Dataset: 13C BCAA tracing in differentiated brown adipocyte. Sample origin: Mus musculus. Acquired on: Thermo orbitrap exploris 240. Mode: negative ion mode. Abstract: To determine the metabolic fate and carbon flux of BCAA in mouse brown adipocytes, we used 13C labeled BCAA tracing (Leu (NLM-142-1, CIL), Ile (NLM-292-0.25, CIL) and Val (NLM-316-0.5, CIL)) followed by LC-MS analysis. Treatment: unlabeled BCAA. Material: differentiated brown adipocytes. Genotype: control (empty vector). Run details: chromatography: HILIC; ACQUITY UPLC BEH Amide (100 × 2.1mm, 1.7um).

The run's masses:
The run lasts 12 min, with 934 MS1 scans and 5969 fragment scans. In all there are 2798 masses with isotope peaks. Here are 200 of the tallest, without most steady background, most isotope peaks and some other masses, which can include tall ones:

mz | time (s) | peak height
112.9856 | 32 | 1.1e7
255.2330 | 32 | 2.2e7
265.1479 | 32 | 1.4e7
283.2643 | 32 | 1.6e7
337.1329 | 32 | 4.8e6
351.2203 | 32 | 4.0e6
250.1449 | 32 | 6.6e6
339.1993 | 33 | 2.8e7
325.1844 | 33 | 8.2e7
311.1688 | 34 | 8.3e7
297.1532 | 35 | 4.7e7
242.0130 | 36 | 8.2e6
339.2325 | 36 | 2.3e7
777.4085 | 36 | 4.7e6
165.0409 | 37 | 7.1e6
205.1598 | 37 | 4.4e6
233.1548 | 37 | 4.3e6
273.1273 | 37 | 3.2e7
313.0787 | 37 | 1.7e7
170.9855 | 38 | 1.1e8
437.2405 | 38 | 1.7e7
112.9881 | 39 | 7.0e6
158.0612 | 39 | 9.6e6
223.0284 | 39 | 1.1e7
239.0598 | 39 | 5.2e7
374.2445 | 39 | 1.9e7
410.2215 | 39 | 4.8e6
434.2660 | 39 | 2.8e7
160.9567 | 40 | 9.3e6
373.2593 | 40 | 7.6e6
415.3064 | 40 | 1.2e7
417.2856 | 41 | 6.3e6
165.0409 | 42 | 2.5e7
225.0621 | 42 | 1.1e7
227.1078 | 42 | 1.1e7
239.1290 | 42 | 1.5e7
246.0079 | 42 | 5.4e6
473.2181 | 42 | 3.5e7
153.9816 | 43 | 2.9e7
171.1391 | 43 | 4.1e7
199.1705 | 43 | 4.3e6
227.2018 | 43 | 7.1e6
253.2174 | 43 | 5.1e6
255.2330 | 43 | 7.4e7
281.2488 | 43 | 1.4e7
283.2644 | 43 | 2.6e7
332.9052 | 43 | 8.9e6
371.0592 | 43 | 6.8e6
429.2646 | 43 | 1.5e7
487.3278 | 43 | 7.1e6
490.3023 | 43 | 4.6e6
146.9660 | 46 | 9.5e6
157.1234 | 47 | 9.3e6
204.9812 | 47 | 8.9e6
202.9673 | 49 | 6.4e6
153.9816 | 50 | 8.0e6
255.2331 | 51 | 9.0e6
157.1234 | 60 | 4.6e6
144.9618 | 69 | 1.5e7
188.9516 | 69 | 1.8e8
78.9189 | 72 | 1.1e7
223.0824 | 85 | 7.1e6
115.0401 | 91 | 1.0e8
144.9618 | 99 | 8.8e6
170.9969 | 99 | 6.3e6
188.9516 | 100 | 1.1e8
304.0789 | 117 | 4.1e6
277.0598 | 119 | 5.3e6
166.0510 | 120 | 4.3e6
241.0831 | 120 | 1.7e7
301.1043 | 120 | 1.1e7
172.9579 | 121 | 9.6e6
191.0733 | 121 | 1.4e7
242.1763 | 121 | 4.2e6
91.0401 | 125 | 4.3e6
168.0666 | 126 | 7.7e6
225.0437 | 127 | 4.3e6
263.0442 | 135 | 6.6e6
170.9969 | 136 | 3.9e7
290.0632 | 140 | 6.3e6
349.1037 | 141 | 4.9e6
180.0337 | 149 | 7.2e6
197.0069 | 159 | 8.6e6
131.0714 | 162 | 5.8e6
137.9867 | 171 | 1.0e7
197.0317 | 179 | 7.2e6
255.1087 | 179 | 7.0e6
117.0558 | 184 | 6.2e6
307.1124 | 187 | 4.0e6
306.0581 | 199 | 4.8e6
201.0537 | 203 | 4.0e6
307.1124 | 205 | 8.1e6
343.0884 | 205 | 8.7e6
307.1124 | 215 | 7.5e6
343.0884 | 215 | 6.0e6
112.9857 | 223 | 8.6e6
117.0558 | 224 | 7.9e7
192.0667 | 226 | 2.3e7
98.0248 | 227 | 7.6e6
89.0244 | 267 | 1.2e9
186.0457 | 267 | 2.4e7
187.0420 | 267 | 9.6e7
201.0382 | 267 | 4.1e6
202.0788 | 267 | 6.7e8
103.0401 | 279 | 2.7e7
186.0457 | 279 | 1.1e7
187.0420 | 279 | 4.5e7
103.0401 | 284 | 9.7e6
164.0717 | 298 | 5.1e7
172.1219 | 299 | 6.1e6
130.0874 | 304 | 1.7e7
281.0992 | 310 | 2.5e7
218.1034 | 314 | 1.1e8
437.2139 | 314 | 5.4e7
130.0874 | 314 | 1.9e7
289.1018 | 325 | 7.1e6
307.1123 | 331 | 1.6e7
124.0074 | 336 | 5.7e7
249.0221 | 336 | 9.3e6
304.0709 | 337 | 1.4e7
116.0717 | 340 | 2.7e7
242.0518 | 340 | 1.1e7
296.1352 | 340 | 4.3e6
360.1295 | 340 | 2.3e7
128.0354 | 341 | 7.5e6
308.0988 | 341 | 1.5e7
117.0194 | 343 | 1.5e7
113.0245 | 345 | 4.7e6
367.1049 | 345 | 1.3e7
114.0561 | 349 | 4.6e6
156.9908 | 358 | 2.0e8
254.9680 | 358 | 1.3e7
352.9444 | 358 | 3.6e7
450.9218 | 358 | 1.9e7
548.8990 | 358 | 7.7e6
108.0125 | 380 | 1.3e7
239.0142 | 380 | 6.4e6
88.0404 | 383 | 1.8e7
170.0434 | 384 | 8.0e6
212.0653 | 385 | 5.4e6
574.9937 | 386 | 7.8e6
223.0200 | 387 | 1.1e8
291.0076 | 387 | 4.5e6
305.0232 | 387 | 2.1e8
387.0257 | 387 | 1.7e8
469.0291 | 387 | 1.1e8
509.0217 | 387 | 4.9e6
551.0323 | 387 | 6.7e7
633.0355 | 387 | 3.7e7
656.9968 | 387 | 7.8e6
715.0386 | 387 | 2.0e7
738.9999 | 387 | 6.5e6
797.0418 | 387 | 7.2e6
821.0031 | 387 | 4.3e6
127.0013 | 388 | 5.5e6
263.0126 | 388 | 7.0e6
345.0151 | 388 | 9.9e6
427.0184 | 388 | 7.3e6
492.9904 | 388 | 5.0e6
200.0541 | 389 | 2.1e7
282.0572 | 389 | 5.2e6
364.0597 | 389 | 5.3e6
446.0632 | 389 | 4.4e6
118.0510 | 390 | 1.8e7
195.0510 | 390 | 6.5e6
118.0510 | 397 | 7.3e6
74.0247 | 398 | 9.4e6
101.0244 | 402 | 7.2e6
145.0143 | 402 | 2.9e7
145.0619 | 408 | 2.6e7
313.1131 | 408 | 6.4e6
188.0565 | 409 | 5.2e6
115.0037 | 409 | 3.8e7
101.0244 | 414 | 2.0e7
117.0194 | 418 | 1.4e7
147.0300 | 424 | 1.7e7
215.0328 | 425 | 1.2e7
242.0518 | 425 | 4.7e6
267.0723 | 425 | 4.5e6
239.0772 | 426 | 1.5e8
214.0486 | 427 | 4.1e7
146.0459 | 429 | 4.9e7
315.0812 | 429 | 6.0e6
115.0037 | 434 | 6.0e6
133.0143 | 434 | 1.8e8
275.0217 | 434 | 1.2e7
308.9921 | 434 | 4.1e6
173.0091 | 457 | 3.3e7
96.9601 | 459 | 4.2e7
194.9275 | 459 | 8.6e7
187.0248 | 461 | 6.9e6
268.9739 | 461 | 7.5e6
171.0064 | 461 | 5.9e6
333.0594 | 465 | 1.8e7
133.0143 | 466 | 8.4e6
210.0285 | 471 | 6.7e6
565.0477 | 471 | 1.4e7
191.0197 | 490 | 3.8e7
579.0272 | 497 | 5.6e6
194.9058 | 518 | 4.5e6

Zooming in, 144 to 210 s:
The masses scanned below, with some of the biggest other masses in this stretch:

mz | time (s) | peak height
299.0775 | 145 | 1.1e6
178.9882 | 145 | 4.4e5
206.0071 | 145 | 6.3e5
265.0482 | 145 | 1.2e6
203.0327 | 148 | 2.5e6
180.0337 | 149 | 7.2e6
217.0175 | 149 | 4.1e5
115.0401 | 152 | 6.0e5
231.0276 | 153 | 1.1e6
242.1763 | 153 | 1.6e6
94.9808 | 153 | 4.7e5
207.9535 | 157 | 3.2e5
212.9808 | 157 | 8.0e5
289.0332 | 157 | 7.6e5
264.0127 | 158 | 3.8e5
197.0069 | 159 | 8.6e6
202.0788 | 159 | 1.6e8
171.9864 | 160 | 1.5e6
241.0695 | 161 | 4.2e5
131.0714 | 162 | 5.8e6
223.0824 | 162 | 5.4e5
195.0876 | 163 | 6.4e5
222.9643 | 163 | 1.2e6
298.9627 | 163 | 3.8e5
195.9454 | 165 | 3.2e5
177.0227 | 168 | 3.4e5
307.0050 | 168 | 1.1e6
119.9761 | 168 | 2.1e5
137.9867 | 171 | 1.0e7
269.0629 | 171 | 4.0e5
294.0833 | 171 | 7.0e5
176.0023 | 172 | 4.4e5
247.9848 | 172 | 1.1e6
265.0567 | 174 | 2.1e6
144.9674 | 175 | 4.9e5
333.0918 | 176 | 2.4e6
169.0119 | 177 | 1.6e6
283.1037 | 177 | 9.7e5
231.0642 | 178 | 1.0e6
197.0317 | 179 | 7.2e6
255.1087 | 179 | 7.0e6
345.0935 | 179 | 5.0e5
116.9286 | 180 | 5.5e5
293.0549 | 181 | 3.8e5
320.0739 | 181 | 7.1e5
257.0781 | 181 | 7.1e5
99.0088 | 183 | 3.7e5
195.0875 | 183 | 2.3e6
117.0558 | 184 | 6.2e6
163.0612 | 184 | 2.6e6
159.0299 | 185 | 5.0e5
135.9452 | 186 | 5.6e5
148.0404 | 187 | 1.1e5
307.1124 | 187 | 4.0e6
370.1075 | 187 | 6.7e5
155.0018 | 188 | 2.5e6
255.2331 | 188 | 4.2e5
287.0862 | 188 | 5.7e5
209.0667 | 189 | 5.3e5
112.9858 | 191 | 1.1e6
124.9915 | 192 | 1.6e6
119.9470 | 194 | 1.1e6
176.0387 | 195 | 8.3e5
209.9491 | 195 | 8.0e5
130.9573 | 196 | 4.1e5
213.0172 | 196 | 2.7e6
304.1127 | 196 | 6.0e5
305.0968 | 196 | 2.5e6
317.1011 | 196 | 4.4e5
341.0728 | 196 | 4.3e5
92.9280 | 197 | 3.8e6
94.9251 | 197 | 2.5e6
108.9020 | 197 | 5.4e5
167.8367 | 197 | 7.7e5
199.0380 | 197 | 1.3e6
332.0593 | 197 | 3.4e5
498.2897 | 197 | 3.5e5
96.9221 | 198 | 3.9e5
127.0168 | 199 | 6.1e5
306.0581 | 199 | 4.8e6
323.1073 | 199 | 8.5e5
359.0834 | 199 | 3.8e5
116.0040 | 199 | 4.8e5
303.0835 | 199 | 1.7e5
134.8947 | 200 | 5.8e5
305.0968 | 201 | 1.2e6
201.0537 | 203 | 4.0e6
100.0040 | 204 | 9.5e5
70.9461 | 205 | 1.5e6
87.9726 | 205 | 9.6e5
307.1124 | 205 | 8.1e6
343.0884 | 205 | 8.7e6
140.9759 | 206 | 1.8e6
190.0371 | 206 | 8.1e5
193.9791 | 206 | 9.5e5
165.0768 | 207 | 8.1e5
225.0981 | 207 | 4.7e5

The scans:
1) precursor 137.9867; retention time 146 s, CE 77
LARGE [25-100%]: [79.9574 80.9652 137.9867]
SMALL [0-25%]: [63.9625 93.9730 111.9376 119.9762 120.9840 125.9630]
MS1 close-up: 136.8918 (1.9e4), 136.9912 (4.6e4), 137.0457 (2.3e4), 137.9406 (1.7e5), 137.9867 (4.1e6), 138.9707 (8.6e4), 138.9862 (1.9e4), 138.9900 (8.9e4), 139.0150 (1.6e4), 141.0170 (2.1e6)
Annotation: [M-H]- of C2H5NO4S; best candidate, uncertain: 2-nitrosoethanesulfonic acid, O=NCCS(=O)(=O)O.
Candidates for C2H5NO4S [M-H]-, with the chance of each:
2-nitrosoethanesulfonic acid, O=NCCS(=O)(=O)O 0.52
not listed 0.48
Peak assignments:
80.9652: HO3S- loss of C2H3NO
119.9762: C2H2NO3S- loss of H2O
137.9867: C2H4NO4S- precursor

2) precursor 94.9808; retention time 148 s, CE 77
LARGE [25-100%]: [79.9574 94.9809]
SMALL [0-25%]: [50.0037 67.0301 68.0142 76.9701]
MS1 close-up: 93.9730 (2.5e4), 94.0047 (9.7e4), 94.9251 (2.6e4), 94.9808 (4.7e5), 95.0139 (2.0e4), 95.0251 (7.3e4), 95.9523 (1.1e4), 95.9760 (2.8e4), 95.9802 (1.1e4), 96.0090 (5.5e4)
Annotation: CH3O3S-; most likely CH4O3S as [M-H]-. No structure assigned.
Candidates for CH4O3S [M-H]-, with the chance of each:
Methanesulfonic acid, CS(=O)(=O)O 0.25
O=[SH](O)=CO 0.03
not listed 0.72
Peak assignments:
76.9701: CHO2S- loss of H2O
94.9809: CH3O3S- precursor

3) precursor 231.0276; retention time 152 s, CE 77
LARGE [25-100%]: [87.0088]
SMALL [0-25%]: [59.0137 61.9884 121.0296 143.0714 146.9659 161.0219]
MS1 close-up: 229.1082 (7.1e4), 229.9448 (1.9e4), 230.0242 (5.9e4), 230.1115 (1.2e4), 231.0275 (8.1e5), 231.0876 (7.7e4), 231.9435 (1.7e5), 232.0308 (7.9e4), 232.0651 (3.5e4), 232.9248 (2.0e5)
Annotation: Tentative composition C6H12ClO7-. Another ion of the same compound would help confirm this.
Peak assignments:
87.0088: C3H3O3-

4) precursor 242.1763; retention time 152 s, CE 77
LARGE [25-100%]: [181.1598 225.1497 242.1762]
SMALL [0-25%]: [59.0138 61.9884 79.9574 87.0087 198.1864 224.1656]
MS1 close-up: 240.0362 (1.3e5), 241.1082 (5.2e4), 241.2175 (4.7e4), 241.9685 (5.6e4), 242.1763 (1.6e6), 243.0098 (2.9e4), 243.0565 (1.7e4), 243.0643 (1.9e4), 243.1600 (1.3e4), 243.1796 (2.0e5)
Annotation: C13H24NO3-; most likely C13H25NO3 as [M-H]-. No structure assigned. Likely class: Fatty Acyls.
Candidates for C13H25NO3 [M-H]-, with the chance of each:
13-amino-13-oxotridecanoic acid, NC(=O)CCCCCCCCCCCC(=O)O (in silico) 0.17
not listed 0.83
Peak assignments:
59.0138: C2H3O2-
181.1598: C12H21O- loss of CH3NO2
198.1864: C12H24NO- loss of CO2
224.1656: C13H22NO2- loss of H2O
225.1497: C13H21O3- loss of NH3
242.1762: C13H24NO3- precursor

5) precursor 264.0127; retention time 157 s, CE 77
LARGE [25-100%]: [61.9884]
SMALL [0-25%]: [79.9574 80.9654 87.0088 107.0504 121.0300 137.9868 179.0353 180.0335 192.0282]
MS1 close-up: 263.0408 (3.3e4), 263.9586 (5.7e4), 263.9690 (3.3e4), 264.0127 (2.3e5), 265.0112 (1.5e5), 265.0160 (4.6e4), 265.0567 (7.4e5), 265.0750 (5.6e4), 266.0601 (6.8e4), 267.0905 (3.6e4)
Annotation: Fragments with one fitting formula: 87.0088 C3H3O3-. No formula scored well. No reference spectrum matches.

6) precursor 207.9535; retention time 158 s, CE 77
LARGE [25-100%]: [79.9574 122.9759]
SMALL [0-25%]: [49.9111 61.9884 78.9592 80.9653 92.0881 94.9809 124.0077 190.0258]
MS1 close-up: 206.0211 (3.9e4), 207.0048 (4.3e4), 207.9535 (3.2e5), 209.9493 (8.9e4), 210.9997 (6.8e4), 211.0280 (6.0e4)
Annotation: Reads as inorganic or metal-containing ion.

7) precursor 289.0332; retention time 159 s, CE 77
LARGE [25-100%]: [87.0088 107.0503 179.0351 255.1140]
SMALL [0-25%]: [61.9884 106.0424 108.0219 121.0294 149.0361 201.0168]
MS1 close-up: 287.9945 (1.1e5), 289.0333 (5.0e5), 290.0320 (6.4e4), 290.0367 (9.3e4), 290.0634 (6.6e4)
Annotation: Fragments with one fitting formula: 107.0503 C7H7O-, 87.0088 C3H3O3-. No formula scored well. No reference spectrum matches.

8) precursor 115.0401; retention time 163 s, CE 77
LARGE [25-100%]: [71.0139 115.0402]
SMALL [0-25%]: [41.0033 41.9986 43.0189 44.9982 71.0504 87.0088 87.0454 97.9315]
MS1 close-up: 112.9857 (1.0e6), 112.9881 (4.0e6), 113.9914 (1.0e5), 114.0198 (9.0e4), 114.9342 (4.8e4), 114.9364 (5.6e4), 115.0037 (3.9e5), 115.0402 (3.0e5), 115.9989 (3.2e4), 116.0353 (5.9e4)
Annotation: The ion is C5H7O3-.
Peak assignments:
41.0033: C2HO- loss of C3H6O2
43.0189: C2H3O- loss of C3H4O2
44.9982: CHO2- loss of C4H6O
71.0139: C3H3O2- loss of C2H4O
87.0088: C3H3O3- loss of C2H4
115.0402: C5H7O3- precursor

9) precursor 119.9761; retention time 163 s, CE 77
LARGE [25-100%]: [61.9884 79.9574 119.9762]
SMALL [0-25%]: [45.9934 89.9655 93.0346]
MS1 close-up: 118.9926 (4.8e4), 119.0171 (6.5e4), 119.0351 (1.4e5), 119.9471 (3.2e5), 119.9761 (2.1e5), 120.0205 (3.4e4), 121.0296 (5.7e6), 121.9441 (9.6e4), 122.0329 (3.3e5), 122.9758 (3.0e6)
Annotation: The ion is C2H2NO3S-.

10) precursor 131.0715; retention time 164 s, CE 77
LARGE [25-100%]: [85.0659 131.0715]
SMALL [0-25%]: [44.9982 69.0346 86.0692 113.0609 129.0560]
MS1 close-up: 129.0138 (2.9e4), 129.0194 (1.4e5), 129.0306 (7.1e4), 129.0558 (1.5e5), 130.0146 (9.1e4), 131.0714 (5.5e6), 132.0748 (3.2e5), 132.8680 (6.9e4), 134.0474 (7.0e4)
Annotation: The ion is C6H11O3-. Likely class: Fatty Acyls.
Peak assignments:
69.0346: C4H5O- loss of C2H6O2
85.0659: C5H9O- loss of CH2O2
131.0715: C6H11O3- precursor

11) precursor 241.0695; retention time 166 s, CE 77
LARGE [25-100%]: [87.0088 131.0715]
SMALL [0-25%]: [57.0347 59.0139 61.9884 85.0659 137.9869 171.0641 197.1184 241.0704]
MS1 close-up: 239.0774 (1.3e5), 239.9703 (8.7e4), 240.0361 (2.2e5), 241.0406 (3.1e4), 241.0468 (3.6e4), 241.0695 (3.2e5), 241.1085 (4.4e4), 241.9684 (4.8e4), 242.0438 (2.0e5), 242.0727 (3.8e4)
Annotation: Fragments with one fitting formula: 131.0715 C6H11O3-, 87.0088 C3H3O3-, 85.0659 C5H9O-, 59.0139 C2H3O2-. No formula scored well. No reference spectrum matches.

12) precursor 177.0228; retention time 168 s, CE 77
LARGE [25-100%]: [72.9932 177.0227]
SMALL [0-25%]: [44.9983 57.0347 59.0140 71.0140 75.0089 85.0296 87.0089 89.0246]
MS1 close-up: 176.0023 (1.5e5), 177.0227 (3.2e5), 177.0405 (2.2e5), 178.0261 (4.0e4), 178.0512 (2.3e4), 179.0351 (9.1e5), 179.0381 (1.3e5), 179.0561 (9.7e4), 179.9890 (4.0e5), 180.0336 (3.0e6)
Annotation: C6H9O4S-; most likely C6H10O4S as [M-H]-. No structure assigned.
Candidates for C6H10O4S [M-H]-, with the chance of each:
2,3-dihydroxy-5-methylthio-4-pentenoic acid, CSC=CC(O)C(O)C(=O)O 0.15
CSCC1OC(=O)C(O)C1O (in silico) 0.03
3-hydroxy-5-methylsulfanyloxolane-2-carboxylic acid, CSC1CC(O)C(C(=O)O)O1 0.03
not listed 0.79
Peak assignments:
44.9983: CHO2-
57.0347: C3H5O-
59.0140: C2H3O2-
71.0140: C3H3O2-
72.9932: C2HO3-
75.0089: C2H3O3-
85.0296: C4H5O2- loss of C2H4O2S
87.0089: C3H3O3- loss of C3H6OS
89.0246: C3H5O3- loss of C3H4OS
177.0227: C6H9O4S- precursor

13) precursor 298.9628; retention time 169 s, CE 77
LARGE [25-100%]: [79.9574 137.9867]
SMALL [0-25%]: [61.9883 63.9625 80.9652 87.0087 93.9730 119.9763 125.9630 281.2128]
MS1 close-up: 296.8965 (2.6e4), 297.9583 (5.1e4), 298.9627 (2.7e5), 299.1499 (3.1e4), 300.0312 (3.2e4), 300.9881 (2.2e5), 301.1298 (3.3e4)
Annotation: Reads as inorganic or metal-containing ion.

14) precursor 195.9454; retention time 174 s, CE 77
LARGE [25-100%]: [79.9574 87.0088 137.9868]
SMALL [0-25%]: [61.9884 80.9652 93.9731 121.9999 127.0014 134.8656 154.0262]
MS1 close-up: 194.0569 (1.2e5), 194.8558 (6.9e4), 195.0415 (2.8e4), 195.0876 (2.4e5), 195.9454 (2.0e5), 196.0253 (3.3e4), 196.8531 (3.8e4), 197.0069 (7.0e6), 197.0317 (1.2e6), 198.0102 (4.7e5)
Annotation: Reads as salt cluster ion (C2H4NO4SClNa-).

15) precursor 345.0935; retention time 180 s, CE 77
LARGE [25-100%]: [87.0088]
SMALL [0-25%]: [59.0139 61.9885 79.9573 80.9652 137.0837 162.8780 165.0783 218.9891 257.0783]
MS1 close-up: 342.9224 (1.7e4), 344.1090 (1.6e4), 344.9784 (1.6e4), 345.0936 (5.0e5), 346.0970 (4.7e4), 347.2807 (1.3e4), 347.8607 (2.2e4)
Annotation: Fragments with one fitting formula: 87.0088 C3H3O3-, 59.0139 C2H3O2-. No formula scored well. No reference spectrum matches.

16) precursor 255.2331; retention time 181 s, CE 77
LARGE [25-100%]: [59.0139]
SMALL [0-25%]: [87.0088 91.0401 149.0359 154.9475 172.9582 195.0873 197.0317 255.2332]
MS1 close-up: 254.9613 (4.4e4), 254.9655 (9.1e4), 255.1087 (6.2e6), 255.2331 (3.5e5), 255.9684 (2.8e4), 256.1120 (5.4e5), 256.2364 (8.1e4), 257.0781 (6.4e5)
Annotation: C16H31O2-; most likely C16H32O2 as [M-H]-. No structure assigned. The spectrum may be mixed.
Peak assignments:
59.0139: C2H3O2-
255.2332: C16H31O2- precursor

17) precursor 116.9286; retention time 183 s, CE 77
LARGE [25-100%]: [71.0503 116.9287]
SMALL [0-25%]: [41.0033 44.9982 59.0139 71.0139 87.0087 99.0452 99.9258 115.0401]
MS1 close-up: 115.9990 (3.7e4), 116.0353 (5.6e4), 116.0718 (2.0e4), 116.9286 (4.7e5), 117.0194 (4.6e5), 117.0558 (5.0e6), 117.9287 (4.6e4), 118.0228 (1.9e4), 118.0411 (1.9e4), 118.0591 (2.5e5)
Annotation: No formula scored well. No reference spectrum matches. The spectrum may be mixed.

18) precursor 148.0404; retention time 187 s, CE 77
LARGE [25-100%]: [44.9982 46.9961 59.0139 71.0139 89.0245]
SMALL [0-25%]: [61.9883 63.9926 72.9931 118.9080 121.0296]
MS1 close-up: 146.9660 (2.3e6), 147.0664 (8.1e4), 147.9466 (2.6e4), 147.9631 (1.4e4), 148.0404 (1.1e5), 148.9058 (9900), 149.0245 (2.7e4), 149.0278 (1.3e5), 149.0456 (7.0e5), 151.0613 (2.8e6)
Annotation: Mass differences fit HCN to 121.0296. No formula scored well. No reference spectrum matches.

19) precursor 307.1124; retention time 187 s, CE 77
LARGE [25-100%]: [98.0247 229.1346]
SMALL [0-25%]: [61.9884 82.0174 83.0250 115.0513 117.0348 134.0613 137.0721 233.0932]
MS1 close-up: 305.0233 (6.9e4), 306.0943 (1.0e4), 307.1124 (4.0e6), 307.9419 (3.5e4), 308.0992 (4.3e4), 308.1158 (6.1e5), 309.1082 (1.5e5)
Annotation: Likely benzylpenilloic acid, CC1(C)SC(CNC(=O)Cc2ccccc2)NC1C(=O)O (C15H20N2O3S, [M-H]-).
Candidates for C15H20N2O3S [M-H]-, with the chance of each:
benzylpenilloic acid, CC1(C)SC(CNC(=O)Cc2ccccc2)NC1C(=O)O 0.78
not listed 0.22
Peak assignments:
83.0250: C3H3N2O-
98.0247: C4H4NO2-
115.0513: C4H7N2O2-
117.0348: C8H5O-
134.0613: C8H8NO-
137.0721: C7H9N2O-
229.1346: C14H17N2O- loss of CH2O2S
233.0932: C12H13N2O3- loss of C3H6S

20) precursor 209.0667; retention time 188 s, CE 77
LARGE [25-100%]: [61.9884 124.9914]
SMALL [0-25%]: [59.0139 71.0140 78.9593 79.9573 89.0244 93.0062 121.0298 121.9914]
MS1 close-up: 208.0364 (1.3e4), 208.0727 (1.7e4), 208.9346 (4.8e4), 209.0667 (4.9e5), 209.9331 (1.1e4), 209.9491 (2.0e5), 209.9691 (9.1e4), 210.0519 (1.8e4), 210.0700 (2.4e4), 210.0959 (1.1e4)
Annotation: Tentative composition C7H13O7-. Some main peaks are unassigned, so the spectrum may be mixed.

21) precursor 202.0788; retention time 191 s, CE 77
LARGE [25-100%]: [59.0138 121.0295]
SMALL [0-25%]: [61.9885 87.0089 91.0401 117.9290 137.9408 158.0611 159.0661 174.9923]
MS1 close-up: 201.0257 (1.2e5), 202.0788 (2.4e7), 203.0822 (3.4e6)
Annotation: No formula scored well. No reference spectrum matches.

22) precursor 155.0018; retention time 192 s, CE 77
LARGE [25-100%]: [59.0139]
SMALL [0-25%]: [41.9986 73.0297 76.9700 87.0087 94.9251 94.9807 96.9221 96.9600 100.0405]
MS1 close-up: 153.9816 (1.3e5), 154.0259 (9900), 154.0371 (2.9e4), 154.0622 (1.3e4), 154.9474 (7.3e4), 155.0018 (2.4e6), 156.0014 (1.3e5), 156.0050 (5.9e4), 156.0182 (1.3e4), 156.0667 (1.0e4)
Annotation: Tentative composition C3H7O5S-. The call may need more than this one scan.
Candidates for C3H8O5S [M-H]-, with the chance of each:
LLQ, O=S(=O)(O)CC(O)CO 0.45
2,2-dihydroxypropane-1-sulfonic acid, CC(O)(O)CS(=O)(=O)O 0.03
not listed 0.52
Peak assignments:
59.0139: C2H3O2- loss of CH4O3S
76.9700: CHO2S- loss of C2H6O3

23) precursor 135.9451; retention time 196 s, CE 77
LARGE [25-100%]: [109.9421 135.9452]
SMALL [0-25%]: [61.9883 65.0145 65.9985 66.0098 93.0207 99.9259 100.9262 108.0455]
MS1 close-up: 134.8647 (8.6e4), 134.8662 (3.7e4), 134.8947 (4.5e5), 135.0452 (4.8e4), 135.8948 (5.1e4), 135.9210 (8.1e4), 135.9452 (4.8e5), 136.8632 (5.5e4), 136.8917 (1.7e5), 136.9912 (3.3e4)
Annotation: Reads as inorganic or metal-containing ion.

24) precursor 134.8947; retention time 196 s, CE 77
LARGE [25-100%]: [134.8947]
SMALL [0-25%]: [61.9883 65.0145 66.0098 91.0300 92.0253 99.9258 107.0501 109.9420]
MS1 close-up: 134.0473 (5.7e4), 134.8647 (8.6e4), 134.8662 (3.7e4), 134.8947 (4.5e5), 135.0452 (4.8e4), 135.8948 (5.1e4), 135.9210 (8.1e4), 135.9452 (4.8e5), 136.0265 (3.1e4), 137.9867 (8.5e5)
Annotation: No formula scored well. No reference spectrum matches.

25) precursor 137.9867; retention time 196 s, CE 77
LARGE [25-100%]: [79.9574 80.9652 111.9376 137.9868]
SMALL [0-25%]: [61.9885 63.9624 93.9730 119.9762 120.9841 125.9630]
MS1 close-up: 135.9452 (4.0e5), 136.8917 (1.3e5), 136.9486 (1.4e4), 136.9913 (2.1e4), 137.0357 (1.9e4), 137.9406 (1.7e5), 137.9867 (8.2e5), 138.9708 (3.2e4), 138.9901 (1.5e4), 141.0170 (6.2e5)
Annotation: [M-H]- of C2H5NO4S; best candidate, uncertain: 2-nitrosoethanesulfonic acid, O=NCCS(=O)(=O)O. Likely class: Organic sulfonic acids and derivatives.
Candidates for C2H5NO4S [M-H]-, with the chance of each:
2-nitrosoethanesulfonic acid, O=NCCS(=O)(=O)O 0.52
not listed 0.48
Peak assignments:
80.9652: HO3S- loss of C2H3NO
119.9762: C2H2NO3S- loss of H2O
137.9868: C2H4NO4S- precursor

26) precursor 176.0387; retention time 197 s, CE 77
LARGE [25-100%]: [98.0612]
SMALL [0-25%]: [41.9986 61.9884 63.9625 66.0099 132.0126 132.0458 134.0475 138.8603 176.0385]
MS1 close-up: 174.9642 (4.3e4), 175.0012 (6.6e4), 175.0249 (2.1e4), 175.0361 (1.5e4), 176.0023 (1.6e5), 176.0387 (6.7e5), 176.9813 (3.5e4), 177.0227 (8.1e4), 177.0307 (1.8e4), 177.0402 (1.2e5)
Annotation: The ion is C6H10NO3S-. This scan alone may not settle the call.
Peak assignments:
41.9986: CNO-
98.0612: C5H8NO- loss of CH2O2S
132.0126: C4H6NO2S- loss of C2H4O
176.0385: C6H10NO3S- precursor

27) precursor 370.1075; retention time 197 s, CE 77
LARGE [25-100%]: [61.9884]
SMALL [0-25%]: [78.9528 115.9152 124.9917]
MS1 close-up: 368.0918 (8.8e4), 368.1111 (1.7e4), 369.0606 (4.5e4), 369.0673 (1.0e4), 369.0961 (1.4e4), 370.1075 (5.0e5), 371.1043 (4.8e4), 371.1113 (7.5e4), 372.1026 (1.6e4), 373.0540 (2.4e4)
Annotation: Comes out with scan 19, and together they fit one molecule, C15H20N2O3S, as [M-H]- there and [M+NO3]- here. The ion is then C15H20N3O6S-.

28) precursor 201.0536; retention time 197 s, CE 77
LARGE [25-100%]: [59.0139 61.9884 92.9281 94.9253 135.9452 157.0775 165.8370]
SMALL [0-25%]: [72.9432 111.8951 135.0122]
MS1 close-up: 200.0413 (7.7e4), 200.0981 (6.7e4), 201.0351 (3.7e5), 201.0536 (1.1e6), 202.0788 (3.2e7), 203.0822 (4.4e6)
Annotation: Fragments with one fitting formula: 59.0139 C2H3O2-. No formula scored well. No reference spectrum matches.

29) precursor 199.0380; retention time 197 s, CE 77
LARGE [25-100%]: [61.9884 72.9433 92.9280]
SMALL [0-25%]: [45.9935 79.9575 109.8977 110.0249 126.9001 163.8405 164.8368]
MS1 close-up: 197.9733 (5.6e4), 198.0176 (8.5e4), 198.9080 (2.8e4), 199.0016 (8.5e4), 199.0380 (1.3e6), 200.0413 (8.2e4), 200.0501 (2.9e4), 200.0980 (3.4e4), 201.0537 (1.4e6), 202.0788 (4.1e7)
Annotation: Reads as inorganic or metal-containing ion.

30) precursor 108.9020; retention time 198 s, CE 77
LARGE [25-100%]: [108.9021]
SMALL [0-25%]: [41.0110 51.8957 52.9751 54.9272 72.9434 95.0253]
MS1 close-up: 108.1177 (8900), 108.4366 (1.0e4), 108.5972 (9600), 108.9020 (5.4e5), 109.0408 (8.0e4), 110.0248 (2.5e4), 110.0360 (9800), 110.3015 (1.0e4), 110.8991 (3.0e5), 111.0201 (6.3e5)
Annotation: Reads as inorganic or metal-containing ion.

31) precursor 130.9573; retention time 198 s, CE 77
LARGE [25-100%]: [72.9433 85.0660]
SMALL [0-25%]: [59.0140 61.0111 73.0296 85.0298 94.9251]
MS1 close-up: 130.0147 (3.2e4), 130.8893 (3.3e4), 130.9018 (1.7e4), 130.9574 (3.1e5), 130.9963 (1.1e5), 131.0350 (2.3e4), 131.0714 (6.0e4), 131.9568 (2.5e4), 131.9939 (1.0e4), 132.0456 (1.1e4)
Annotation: No formula scored well. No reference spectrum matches.

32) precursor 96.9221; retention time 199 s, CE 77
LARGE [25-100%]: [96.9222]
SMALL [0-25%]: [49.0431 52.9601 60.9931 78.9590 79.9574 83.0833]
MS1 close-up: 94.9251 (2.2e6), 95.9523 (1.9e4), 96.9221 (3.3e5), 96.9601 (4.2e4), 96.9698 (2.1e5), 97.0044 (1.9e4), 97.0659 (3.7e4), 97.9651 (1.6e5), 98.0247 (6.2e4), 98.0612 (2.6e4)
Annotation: Reads as inorganic or metal-containing ion. The spectrum may be mixed.

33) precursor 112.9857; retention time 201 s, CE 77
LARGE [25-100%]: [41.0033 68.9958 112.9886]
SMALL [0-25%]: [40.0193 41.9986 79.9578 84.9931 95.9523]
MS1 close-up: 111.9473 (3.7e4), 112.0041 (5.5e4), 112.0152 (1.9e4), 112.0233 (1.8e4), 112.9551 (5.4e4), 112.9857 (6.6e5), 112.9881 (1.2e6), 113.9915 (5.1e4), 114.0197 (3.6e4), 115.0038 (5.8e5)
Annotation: Likely Trifluoroacetic acid, O=C(O)C(F)(F)F (C2HF3O2, [M-H]-).
Candidates for C2HF3O2 [M-H]-, with the chance of each:
Trifluoroacetic acid, O=C(O)C(F)(F)F 0.81
not listed 0.19
Peak assignments:
68.9958: CF3- loss of CO2

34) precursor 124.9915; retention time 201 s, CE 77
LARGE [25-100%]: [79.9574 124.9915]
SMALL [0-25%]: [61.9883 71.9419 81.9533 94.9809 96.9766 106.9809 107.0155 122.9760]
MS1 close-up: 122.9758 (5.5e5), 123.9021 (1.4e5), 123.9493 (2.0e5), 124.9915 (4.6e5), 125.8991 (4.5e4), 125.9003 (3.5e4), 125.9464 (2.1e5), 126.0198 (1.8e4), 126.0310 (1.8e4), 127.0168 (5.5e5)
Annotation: Likely Isethionic acid, O=S(=O)(O)CCO (C2H6O4S, [M-H]-). Likely class: Organic sulfonic acids and derivatives.
Candidates for C2H6O4S [M-H]-, with the chance of each:
Isethionic acid, O=S(=O)(O)CCO 0.89
not listed 0.11
Peak assignments:
94.9809: CH3O3S- loss of CH2O
106.9809: C2H3O3S- loss of H2O
124.9915: C2H5O4S- precursor

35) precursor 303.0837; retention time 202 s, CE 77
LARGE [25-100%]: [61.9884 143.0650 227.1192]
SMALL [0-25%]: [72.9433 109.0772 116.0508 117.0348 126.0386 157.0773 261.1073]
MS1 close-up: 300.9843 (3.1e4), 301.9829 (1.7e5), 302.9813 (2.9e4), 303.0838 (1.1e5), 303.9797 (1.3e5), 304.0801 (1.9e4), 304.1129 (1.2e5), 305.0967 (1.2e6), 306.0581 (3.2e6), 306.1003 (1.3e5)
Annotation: Tentative composition C11H15N2O8-.
Peak assignments:
109.0772: C6H9N2-
116.0508: C8H6N-
117.0348: C8H5O-
157.0773: C10H9N2-

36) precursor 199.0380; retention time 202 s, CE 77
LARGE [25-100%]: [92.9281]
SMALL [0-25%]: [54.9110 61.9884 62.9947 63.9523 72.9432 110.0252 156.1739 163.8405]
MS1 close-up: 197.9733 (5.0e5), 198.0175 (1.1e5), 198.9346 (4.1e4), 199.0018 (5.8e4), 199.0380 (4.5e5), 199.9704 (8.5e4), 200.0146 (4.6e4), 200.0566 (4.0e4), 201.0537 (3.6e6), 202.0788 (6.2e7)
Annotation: Reads as inorganic or metal-containing ion.

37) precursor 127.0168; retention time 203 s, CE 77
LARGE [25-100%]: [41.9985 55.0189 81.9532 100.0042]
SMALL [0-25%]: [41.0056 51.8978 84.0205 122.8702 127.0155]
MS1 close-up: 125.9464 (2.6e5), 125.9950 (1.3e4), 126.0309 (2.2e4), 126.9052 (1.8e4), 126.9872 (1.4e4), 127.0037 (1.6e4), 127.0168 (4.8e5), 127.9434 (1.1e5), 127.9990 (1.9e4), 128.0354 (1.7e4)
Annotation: C4H3N2O3-; most likely C4H4N2O3 as [M-H]-. No structure assigned.
Peak assignments:
41.9985: CNO- loss of C3H3NO2
55.0189: C3H3O- loss of CN2O2
100.0042: C3H2NO3- loss of HCN
127.0155: C4H3N2O3- precursor

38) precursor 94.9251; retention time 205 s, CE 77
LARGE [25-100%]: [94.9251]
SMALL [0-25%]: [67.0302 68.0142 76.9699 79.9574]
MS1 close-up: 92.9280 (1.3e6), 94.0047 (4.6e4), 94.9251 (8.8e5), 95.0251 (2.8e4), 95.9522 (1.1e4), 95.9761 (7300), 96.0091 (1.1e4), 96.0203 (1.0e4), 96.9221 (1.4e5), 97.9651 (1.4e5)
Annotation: Reads as inorganic or metal-containing ion. This scan alone may not settle the call.

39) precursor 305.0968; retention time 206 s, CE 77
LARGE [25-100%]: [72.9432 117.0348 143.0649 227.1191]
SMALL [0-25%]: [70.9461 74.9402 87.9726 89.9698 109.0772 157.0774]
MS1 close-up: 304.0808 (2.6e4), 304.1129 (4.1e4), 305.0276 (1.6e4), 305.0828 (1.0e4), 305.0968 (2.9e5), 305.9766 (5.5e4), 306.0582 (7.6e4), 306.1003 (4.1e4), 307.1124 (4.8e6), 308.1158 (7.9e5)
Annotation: C15H17N2O3S-; most likely C15H18N2O3S as [M-H]-. No structure assigned. This scan alone may not settle the call.
Peak assignments:
109.0772: C6H9N2-
117.0348: C8H5O-
143.0649: C6H11N2S-
157.0774: C10H9N2-
227.1191: C14H15N2O- loss of CH2O2S

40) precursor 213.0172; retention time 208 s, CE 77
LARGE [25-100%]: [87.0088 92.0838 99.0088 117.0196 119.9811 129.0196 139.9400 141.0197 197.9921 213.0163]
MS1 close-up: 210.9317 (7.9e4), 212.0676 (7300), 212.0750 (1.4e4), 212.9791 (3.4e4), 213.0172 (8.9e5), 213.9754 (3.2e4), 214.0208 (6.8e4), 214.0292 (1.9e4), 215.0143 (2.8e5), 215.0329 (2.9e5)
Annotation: Tentative composition C6H10ClO6-.
Peak assignments:
87.0088: C3H3O3-
99.0088: C4H3O3-
117.0196: C4H5O4- loss of C2H5ClO2
129.0196: C5H5O4-
141.0197: C6H5O4-
213.0163: C6H10ClO6- precursor

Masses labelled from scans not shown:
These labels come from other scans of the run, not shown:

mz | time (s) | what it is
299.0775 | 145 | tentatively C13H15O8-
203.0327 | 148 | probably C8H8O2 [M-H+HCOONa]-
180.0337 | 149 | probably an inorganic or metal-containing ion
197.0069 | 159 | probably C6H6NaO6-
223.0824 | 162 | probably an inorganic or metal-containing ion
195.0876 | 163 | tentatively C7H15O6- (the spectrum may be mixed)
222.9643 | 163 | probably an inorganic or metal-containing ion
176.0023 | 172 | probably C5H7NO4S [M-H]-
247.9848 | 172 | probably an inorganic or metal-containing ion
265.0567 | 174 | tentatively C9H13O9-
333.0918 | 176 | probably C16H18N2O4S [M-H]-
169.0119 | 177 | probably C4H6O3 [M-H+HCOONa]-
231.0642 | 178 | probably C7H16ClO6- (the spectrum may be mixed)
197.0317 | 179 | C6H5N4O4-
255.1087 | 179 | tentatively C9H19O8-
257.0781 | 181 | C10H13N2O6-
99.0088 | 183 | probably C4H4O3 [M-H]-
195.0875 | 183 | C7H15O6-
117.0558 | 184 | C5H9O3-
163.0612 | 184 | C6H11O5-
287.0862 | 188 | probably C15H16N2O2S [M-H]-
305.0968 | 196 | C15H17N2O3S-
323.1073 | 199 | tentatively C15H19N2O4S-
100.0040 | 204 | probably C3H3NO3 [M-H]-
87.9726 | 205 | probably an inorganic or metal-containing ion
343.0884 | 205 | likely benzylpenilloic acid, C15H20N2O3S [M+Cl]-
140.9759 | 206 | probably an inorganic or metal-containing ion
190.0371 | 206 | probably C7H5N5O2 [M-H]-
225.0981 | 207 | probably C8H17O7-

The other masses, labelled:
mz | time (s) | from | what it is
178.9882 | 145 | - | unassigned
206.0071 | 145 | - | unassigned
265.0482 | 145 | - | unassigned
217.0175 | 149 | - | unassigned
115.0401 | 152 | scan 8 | C5H7O3-
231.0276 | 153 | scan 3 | tentatively C6H12ClO7-
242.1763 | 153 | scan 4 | probably C13H25NO3 [M-H]-
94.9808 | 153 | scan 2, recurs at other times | probably CH4O3S [M-H]- (perhaps background, or a peak's tail)
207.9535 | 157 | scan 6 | probably an inorganic or metal-containing ion
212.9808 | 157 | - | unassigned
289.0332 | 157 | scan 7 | unassigned
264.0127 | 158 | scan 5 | unassigned
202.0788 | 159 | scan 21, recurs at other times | unassigned (perhaps background, or a peak's tail)
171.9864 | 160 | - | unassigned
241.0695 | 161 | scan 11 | unassigned
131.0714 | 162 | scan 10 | C6H11O3-
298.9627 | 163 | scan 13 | probably an inorganic or metal-containing ion
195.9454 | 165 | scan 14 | probably a salt cluster ion
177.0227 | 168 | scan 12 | probably C6H10O4S [M-H]-
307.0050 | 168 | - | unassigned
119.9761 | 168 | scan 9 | C2H2NO3S-
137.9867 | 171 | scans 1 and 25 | tentatively 2-nitrosoethanesulfonic acid, C2H5NO4S [M-H]-
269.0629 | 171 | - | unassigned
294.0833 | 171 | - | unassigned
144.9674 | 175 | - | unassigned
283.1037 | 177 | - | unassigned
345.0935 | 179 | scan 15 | unassigned
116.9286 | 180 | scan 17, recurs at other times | unassigned (perhaps background, or a peak's tail)
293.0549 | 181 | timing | probably [M+Cl]- of the molecule that gives 257.0781 (C10H14N2O6)
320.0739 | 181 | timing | probably [M+NO3]- of the molecule that gives 257.0781 (C10H14N2O6)
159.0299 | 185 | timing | probably [M+CH3COO]- of the molecule that gives 99.0088 (C4H4O3)
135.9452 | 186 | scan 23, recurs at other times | probably an inorganic or metal-containing ion (perhaps background, or a peak's tail)
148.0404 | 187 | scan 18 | unassigned
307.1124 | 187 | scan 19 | likely benzylpenilloic acid, C15H20N2O3S [M-H]-
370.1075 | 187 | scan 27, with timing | probably [M+NO3]- of the molecule that gives 307.1124 (likely benzylpenilloic acid)
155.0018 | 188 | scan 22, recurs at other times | tentatively C3H7O5S- (perhaps background, or a peak's tail)
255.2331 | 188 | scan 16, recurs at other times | probably C16H32O2 [M-H]- (the spectrum may be mixed) (perhaps background, or a peak's tail)
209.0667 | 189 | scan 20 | tentatively C7H13O7- (the spectrum may be mixed)
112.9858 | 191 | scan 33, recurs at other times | likely Trifluoroacetic acid, C2HF3O2 [M-H]-, usually a lab contaminant (perhaps background, or a peak's tail)
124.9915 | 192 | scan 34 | likely Isethionic acid, C2H6O4S [M-H]-
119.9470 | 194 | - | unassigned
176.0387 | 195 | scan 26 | probably C6H10NO3S-
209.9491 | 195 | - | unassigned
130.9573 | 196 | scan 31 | unassigned
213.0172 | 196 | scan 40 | tentatively C6H10ClO6-
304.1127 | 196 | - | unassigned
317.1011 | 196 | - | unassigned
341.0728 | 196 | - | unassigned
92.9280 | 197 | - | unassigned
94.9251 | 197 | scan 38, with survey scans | probably an isotope peak of 92.9280
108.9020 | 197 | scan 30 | probably an inorganic or metal-containing ion
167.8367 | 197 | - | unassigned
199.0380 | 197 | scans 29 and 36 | probably an inorganic or metal-containing ion
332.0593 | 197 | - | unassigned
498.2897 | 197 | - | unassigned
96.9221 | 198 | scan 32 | probably an inorganic or metal-containing ion
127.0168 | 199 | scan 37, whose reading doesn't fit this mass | unassigned
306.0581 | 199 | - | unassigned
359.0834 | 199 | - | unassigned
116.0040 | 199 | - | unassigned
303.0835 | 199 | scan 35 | tentatively C11H15N2O8-
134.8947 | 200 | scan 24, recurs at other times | unassigned (perhaps background, or a peak's tail)
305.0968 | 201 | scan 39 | probably C15H18N2O3S [M-H]-
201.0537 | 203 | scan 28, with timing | probably [M+Cl]- of the molecule that gives 225.0981 (C6H14O5)
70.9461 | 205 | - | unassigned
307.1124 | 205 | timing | probably [M-H]- of the molecule that gives 343.0884 (likely benzylpenilloic acid)
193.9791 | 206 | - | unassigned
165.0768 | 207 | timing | probably [M-H]- of the molecule that gives 225.0981 (C6H14O5)

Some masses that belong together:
- At 181 s, 3 masses probably come from one molecule, C10H14N2O6: 257.0781 [M-H]-, 293.0549 [M+Cl]- and 320.0739 [M+NO3]-.
- At 183 s, 2 masses probably come from one molecule, C4H4O3: 99.0088 [M-H]- and 159.0299 [M+CH3COO]-.
- At 187 s, 2 masses probably come from one molecule, likely benzylpenilloic acid (C15H20N2O3S): 307.1124 [M-H]- and 370.1075 [M+NO3]-.
- At 205 s, 2 masses probably come from one molecule, likely benzylpenilloic acid (C15H20N2O3S): 343.0884 [M+Cl]- and 307.1124 [M-H]-.
- At 207 s, 3 masses probably come from one molecule, C6H14O5: 225.0981 [M+CH3COO]-, 165.0768 [M-H]- and 201.0537 [M+Cl]-.